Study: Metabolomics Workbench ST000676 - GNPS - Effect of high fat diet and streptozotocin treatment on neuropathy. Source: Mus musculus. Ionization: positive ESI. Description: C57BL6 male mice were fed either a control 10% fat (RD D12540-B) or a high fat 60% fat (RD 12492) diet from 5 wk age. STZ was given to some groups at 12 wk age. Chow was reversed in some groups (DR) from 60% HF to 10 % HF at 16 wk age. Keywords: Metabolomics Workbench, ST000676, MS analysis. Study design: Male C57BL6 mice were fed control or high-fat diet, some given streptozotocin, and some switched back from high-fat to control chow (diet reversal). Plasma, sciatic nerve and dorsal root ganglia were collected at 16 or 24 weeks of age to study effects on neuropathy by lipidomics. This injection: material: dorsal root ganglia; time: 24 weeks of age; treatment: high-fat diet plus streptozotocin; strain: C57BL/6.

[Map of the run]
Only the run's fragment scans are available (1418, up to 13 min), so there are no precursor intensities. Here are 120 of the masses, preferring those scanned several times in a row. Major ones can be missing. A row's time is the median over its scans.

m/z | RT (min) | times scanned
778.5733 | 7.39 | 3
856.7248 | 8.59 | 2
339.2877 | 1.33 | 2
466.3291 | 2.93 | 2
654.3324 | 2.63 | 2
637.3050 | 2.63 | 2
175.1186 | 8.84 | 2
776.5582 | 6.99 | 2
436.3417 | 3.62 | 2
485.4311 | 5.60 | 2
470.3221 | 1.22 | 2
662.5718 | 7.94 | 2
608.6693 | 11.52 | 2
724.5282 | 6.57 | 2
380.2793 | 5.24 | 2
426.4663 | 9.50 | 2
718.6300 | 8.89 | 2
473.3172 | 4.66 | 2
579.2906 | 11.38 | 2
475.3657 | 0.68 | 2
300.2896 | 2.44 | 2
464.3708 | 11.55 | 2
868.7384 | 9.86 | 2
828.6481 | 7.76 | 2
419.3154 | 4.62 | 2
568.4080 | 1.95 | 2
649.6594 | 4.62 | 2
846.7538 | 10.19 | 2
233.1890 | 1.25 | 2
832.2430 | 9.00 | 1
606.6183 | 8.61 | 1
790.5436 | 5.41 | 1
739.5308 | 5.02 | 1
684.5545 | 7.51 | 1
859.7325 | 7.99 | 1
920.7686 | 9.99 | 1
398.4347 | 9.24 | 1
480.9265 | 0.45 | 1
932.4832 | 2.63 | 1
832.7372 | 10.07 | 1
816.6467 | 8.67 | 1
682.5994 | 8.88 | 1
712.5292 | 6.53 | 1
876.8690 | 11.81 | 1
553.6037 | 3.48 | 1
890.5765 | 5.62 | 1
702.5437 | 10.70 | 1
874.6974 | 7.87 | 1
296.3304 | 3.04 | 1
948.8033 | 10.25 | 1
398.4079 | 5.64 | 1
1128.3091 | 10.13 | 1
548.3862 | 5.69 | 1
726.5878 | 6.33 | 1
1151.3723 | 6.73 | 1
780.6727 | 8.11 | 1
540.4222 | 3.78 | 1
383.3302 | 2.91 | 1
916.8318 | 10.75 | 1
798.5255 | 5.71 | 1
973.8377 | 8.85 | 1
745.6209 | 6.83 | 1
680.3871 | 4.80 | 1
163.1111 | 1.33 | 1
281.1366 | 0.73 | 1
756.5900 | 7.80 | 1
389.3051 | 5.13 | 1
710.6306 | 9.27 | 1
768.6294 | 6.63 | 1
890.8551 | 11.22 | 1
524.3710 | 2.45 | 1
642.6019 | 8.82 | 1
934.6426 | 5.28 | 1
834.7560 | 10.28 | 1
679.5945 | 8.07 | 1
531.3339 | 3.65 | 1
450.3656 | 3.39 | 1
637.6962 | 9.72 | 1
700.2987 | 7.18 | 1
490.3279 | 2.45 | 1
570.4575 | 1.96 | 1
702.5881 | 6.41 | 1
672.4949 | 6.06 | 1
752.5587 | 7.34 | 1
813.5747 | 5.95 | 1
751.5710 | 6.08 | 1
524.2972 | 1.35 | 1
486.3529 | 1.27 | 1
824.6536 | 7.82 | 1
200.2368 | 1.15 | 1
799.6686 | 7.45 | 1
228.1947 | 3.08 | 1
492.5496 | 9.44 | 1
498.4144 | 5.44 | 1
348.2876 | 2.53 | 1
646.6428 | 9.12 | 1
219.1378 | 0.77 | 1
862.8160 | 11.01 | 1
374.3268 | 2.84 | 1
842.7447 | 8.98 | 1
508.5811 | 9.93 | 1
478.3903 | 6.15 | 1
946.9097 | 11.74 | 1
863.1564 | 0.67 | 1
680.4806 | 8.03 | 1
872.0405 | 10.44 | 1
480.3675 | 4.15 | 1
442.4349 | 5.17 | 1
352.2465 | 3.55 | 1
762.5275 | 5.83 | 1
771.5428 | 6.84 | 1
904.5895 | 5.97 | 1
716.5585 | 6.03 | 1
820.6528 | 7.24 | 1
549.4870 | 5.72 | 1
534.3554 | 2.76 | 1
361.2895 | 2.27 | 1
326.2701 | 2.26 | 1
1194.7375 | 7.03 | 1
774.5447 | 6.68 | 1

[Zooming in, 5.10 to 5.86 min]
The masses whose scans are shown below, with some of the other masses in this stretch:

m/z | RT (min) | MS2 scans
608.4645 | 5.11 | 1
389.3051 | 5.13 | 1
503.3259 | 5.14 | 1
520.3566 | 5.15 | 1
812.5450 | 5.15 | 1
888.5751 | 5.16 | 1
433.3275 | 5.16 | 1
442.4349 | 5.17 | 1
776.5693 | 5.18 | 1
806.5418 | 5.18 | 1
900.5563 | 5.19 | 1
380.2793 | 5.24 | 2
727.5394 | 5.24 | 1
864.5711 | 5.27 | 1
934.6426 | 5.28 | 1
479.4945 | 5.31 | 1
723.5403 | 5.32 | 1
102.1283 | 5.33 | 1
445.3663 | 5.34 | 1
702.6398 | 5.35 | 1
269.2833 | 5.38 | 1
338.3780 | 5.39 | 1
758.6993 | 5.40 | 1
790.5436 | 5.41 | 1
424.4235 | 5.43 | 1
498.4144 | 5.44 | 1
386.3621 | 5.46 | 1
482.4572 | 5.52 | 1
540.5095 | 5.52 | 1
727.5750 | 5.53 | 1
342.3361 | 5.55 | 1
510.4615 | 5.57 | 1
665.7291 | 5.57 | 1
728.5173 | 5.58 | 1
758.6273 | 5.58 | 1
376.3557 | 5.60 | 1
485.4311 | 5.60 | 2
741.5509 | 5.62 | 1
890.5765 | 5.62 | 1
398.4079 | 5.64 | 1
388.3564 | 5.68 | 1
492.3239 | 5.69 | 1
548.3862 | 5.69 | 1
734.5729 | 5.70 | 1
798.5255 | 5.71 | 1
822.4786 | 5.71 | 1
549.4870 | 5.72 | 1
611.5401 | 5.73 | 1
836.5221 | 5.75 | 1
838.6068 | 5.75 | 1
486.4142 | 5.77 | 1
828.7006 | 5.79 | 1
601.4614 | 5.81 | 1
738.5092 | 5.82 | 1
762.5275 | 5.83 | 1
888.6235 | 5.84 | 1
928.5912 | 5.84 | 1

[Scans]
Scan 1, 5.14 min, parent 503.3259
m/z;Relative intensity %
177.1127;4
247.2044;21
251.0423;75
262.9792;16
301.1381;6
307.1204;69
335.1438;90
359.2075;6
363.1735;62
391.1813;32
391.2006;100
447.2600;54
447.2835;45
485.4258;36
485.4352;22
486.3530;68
Best ion formula, uncertain: C30H48O4P+. A better scan would help confirm this.

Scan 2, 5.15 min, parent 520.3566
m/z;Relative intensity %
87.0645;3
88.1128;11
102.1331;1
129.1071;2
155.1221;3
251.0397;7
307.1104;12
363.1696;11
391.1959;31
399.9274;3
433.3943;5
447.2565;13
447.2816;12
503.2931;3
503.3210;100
Best ion formula, uncertain: C30H51NO4P+. A better scan would help confirm this.

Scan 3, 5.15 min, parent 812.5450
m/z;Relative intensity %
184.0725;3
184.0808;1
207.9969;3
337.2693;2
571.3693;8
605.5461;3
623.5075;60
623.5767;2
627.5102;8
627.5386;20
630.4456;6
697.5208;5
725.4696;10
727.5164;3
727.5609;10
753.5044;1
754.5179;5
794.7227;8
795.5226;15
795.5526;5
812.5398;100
Best ion formula, uncertain: C44H79NO10P+.

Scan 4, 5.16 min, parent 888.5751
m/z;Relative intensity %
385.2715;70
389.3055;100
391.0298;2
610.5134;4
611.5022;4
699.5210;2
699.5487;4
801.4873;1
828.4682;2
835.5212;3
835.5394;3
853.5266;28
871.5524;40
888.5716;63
Best ion formula, uncertain: C50H83NO10P+.
Fragment ions:
  389.3055 C25H41O3+
  699.5487 C44H76O4P+
  871.5524 C50H80O10P+
  888.5716 C50H83NO10P+ precursor

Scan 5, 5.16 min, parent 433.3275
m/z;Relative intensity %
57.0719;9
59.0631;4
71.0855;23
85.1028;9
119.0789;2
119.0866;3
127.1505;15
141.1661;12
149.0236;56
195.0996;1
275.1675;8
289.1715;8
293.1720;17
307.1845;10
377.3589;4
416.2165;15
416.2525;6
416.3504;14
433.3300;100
Best ion formula, uncertain: C25H46NaO4+. Another ion of the same compound would help confirm this.

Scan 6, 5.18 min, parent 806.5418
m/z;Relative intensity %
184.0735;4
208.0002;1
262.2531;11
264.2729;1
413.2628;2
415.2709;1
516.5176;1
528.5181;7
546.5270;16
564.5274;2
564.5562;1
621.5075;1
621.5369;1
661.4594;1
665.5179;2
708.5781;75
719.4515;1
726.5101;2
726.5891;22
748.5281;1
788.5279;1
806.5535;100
A weak lead: SHexCer 36:2;O2, C42H79NO11S, [M+H]+.
Fragment ions:
  262.2531 C18H32N+
  528.5181 C33H70NOS+
  546.5270 C36H68NO2+
  708.5781 C42H78NO7+
  726.5891 C42H80NO8+
  806.5535 C42H80NO11S+ precursor

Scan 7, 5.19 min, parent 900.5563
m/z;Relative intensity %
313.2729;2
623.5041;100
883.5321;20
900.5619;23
Likely formula C47H79O13P ([M+NH4]+, ion C47H83NO13P+). Likely class: Glycerophospholipids.
Fragment ions:
  883.5321 C47H80O13P+
  900.5619 C47H83NO13P+ precursor

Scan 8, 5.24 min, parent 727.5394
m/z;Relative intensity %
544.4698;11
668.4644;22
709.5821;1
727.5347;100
Probably SM 33:1;O3, C38H77N2O7P, as [M+Na]+.
Fragment ions:
  668.4644 C35H68NNaO7P+
  727.5347 C38H77N2NaO7P+ precursor

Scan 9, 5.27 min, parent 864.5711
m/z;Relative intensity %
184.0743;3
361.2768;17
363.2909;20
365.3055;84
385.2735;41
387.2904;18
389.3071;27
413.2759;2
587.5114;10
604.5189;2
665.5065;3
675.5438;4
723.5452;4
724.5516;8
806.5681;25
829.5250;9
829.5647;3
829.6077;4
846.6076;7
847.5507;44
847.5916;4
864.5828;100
Composition C48H83NO10P+; not identified further. Likely class: Glycerophospholipids.
Fragment ions:
  184.0743 C5H15NO4P+
  361.2768 C26H35N+•
  363.2909 C23H39O3+
  365.3055 C23H41O3+
  387.2904 C25H39O3+
  723.5452 C46H76O4P+
  806.5681 C46H81NO8P+
  847.5507 C48H80O10P+
  864.5828 C48H83NO10P+ precursor

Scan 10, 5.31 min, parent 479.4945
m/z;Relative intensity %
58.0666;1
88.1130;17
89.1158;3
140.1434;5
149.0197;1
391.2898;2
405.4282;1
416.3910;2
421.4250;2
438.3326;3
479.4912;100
Low-mass fragments fit 140.1434 C9H18N+, 88.1130 C5H14N+. Ranked ion formulas (unconfirmed): C31H63N2O+ 0.32.

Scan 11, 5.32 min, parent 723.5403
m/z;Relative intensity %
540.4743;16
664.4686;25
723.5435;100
A weak lead: SM 34:2;O2, C39H77N2O6P, [M+Na]+.
Fragment ions:
  664.4686 C36H68NNaO6P+
  723.5435 C39H77N2NaO6P+ precursor

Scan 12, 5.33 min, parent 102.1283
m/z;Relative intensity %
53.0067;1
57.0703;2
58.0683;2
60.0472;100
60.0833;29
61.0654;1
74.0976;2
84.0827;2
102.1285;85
Best ion formula, uncertain: C6H16N+.

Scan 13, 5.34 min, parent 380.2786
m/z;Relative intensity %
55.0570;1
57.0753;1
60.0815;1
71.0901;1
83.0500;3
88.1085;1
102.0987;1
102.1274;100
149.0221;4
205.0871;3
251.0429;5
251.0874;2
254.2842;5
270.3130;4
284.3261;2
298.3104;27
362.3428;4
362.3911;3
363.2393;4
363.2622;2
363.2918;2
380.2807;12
Low-mass fragments fit 102.1274 C6H16N+. Ranked ion formulas (unconfirmed): C22H38NO4+ 0.64.

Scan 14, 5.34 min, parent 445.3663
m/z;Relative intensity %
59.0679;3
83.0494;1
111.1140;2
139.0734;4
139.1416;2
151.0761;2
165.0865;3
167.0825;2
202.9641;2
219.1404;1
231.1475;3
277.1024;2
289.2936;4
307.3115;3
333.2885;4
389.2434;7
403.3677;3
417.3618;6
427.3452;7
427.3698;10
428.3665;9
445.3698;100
Low-mass fragments fit 151.0761 C9H11O2+, 83.0494 C5H7O+.

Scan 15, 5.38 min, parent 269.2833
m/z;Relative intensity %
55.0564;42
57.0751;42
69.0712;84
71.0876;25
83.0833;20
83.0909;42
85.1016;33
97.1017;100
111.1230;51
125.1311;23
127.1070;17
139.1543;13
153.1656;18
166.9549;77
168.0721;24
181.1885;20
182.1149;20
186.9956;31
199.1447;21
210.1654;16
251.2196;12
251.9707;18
Likely formula C18H36O ([M+H]+, ion C18H37O+).

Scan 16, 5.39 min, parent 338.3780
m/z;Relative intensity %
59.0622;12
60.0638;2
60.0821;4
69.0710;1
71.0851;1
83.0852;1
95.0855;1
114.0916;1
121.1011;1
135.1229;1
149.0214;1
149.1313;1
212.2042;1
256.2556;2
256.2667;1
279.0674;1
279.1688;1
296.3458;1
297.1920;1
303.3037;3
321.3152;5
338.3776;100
Low-mass fragments fit 121.1011 C9H13+, 114.0916 C6H12NO+, 95.0855 C7H11+, 83.0852 C6H11+, 71.0851 C5H11+.

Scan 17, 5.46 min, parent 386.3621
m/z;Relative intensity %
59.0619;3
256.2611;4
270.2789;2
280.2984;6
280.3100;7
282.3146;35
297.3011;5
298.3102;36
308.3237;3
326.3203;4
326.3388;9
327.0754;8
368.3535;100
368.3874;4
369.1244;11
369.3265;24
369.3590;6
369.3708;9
Composition C23H48NO3+; not identified further.
Fragment ions:
  280.2984 C19H38N+
  282.3146 C19H40N+
  298.3102 C19H40NO+
  368.3535 C23H46NO2+

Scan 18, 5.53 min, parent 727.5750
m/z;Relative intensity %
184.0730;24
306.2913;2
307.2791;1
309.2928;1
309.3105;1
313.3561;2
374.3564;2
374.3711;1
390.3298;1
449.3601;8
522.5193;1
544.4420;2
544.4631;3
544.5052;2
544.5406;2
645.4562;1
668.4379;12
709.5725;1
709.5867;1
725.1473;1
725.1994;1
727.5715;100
[M+H]+ of SM 36:3;O2, C41H79N2O6P (rule-based lipid annotation). Sum composition; the individual chains are not resolved.
Fragment ions:
  184.0730 C5H15NO4P+
  313.3561 C20H45N2+
  727.5715 C41H80N2O6P+ precursor

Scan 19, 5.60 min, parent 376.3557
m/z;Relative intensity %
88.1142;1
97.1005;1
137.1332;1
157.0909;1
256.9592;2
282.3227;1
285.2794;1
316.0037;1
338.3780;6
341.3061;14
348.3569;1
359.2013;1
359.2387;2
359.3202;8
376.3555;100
Low-mass fragments fit 137.1332 C10H17+, 97.1005 C7H13+.

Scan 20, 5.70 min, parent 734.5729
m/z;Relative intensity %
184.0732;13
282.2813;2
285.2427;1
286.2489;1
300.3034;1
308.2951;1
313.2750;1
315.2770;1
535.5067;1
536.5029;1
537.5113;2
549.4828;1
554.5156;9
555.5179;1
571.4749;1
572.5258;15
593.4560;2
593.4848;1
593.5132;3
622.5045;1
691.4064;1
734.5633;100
Lipid: PC 32:0 (C40H80NO8P, [M+H]+). Only the total of carbons and double bonds is known.
Fragment ions:
  184.0732 C5H15NO4P+
  285.2427 C17H33O3+
  308.2951 C20H38NO+
  313.2750 C19H37O3+
  536.5029 C34H66NO3+
  554.5156 C34H68NO4+
  571.4749 C37H63O4+
  572.5258 C34H70NO5+
  593.4560 C32H66O7P+
  593.5132 C37H69O5+
  734.5633 C40H81NO8P+ precursor

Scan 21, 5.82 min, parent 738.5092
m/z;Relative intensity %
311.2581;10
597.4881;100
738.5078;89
Composition C41H73NO8P+; not identified further. Likely class: Glycerophospholipids.
Fragment ions:
  311.2581 C19H35O3+
  597.4881 C39H65O4+
  738.5078 C41H73NO8P+ precursor

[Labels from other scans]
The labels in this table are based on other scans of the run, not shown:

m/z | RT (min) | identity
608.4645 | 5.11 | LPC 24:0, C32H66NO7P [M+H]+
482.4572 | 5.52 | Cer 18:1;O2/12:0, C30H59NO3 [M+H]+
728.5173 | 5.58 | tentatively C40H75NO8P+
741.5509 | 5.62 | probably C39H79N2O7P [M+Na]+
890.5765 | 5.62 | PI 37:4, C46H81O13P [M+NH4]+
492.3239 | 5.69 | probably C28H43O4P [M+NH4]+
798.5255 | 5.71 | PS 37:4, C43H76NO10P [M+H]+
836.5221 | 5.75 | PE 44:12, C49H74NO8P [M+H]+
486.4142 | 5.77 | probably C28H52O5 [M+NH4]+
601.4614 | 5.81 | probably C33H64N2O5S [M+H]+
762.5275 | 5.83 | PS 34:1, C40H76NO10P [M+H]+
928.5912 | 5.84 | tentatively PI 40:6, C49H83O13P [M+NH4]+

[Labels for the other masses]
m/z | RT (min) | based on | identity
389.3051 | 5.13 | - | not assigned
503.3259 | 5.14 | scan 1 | tentatively C30H48O4P+
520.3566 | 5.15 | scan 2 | tentatively C30H51NO4P+
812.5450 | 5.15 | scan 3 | tentatively C44H79NO10P+
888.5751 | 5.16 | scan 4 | tentatively C50H83NO10P+
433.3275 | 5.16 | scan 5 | tentatively C25H46NaO4+
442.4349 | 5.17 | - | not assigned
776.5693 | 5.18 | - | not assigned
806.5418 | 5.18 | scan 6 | tentatively SHexCer 36:2;O2, C42H79NO11S [M+H]+
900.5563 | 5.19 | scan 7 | probably C47H79O13P [M+NH4]+
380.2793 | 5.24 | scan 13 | not assigned
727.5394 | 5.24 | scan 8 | likely SM 33:1;O3, C38H77N2O7P [M+Na]+
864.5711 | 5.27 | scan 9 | C48H83NO10P+
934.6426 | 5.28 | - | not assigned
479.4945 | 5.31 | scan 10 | not assigned
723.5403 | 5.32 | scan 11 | tentatively SM 34:2;O2, C39H77N2O6P [M+Na]+
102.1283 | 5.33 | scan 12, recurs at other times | tentatively C6H16N+ (perhaps background, or a peak's tail)
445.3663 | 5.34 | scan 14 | not assigned
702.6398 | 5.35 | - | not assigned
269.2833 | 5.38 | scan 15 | probably C18H36O [M+H]+
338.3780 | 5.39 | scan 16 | not assigned
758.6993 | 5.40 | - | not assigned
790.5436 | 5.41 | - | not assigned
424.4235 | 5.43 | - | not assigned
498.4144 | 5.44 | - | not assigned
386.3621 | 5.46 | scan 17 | C23H48NO3+
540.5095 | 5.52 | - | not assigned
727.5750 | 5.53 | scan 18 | SM 36:3;O2, C41H79N2O6P [M+H]+
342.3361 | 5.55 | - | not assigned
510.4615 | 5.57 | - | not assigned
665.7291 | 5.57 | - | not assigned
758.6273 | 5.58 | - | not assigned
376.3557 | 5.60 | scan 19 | not assigned
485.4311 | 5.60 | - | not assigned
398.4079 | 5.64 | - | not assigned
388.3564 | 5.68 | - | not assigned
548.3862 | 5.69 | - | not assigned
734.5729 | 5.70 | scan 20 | PC 32:0, C40H80NO8P [M+H]+
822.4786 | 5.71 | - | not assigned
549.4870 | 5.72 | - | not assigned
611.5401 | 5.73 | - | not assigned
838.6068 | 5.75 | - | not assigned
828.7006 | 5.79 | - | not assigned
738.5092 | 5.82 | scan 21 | C41H73NO8P+
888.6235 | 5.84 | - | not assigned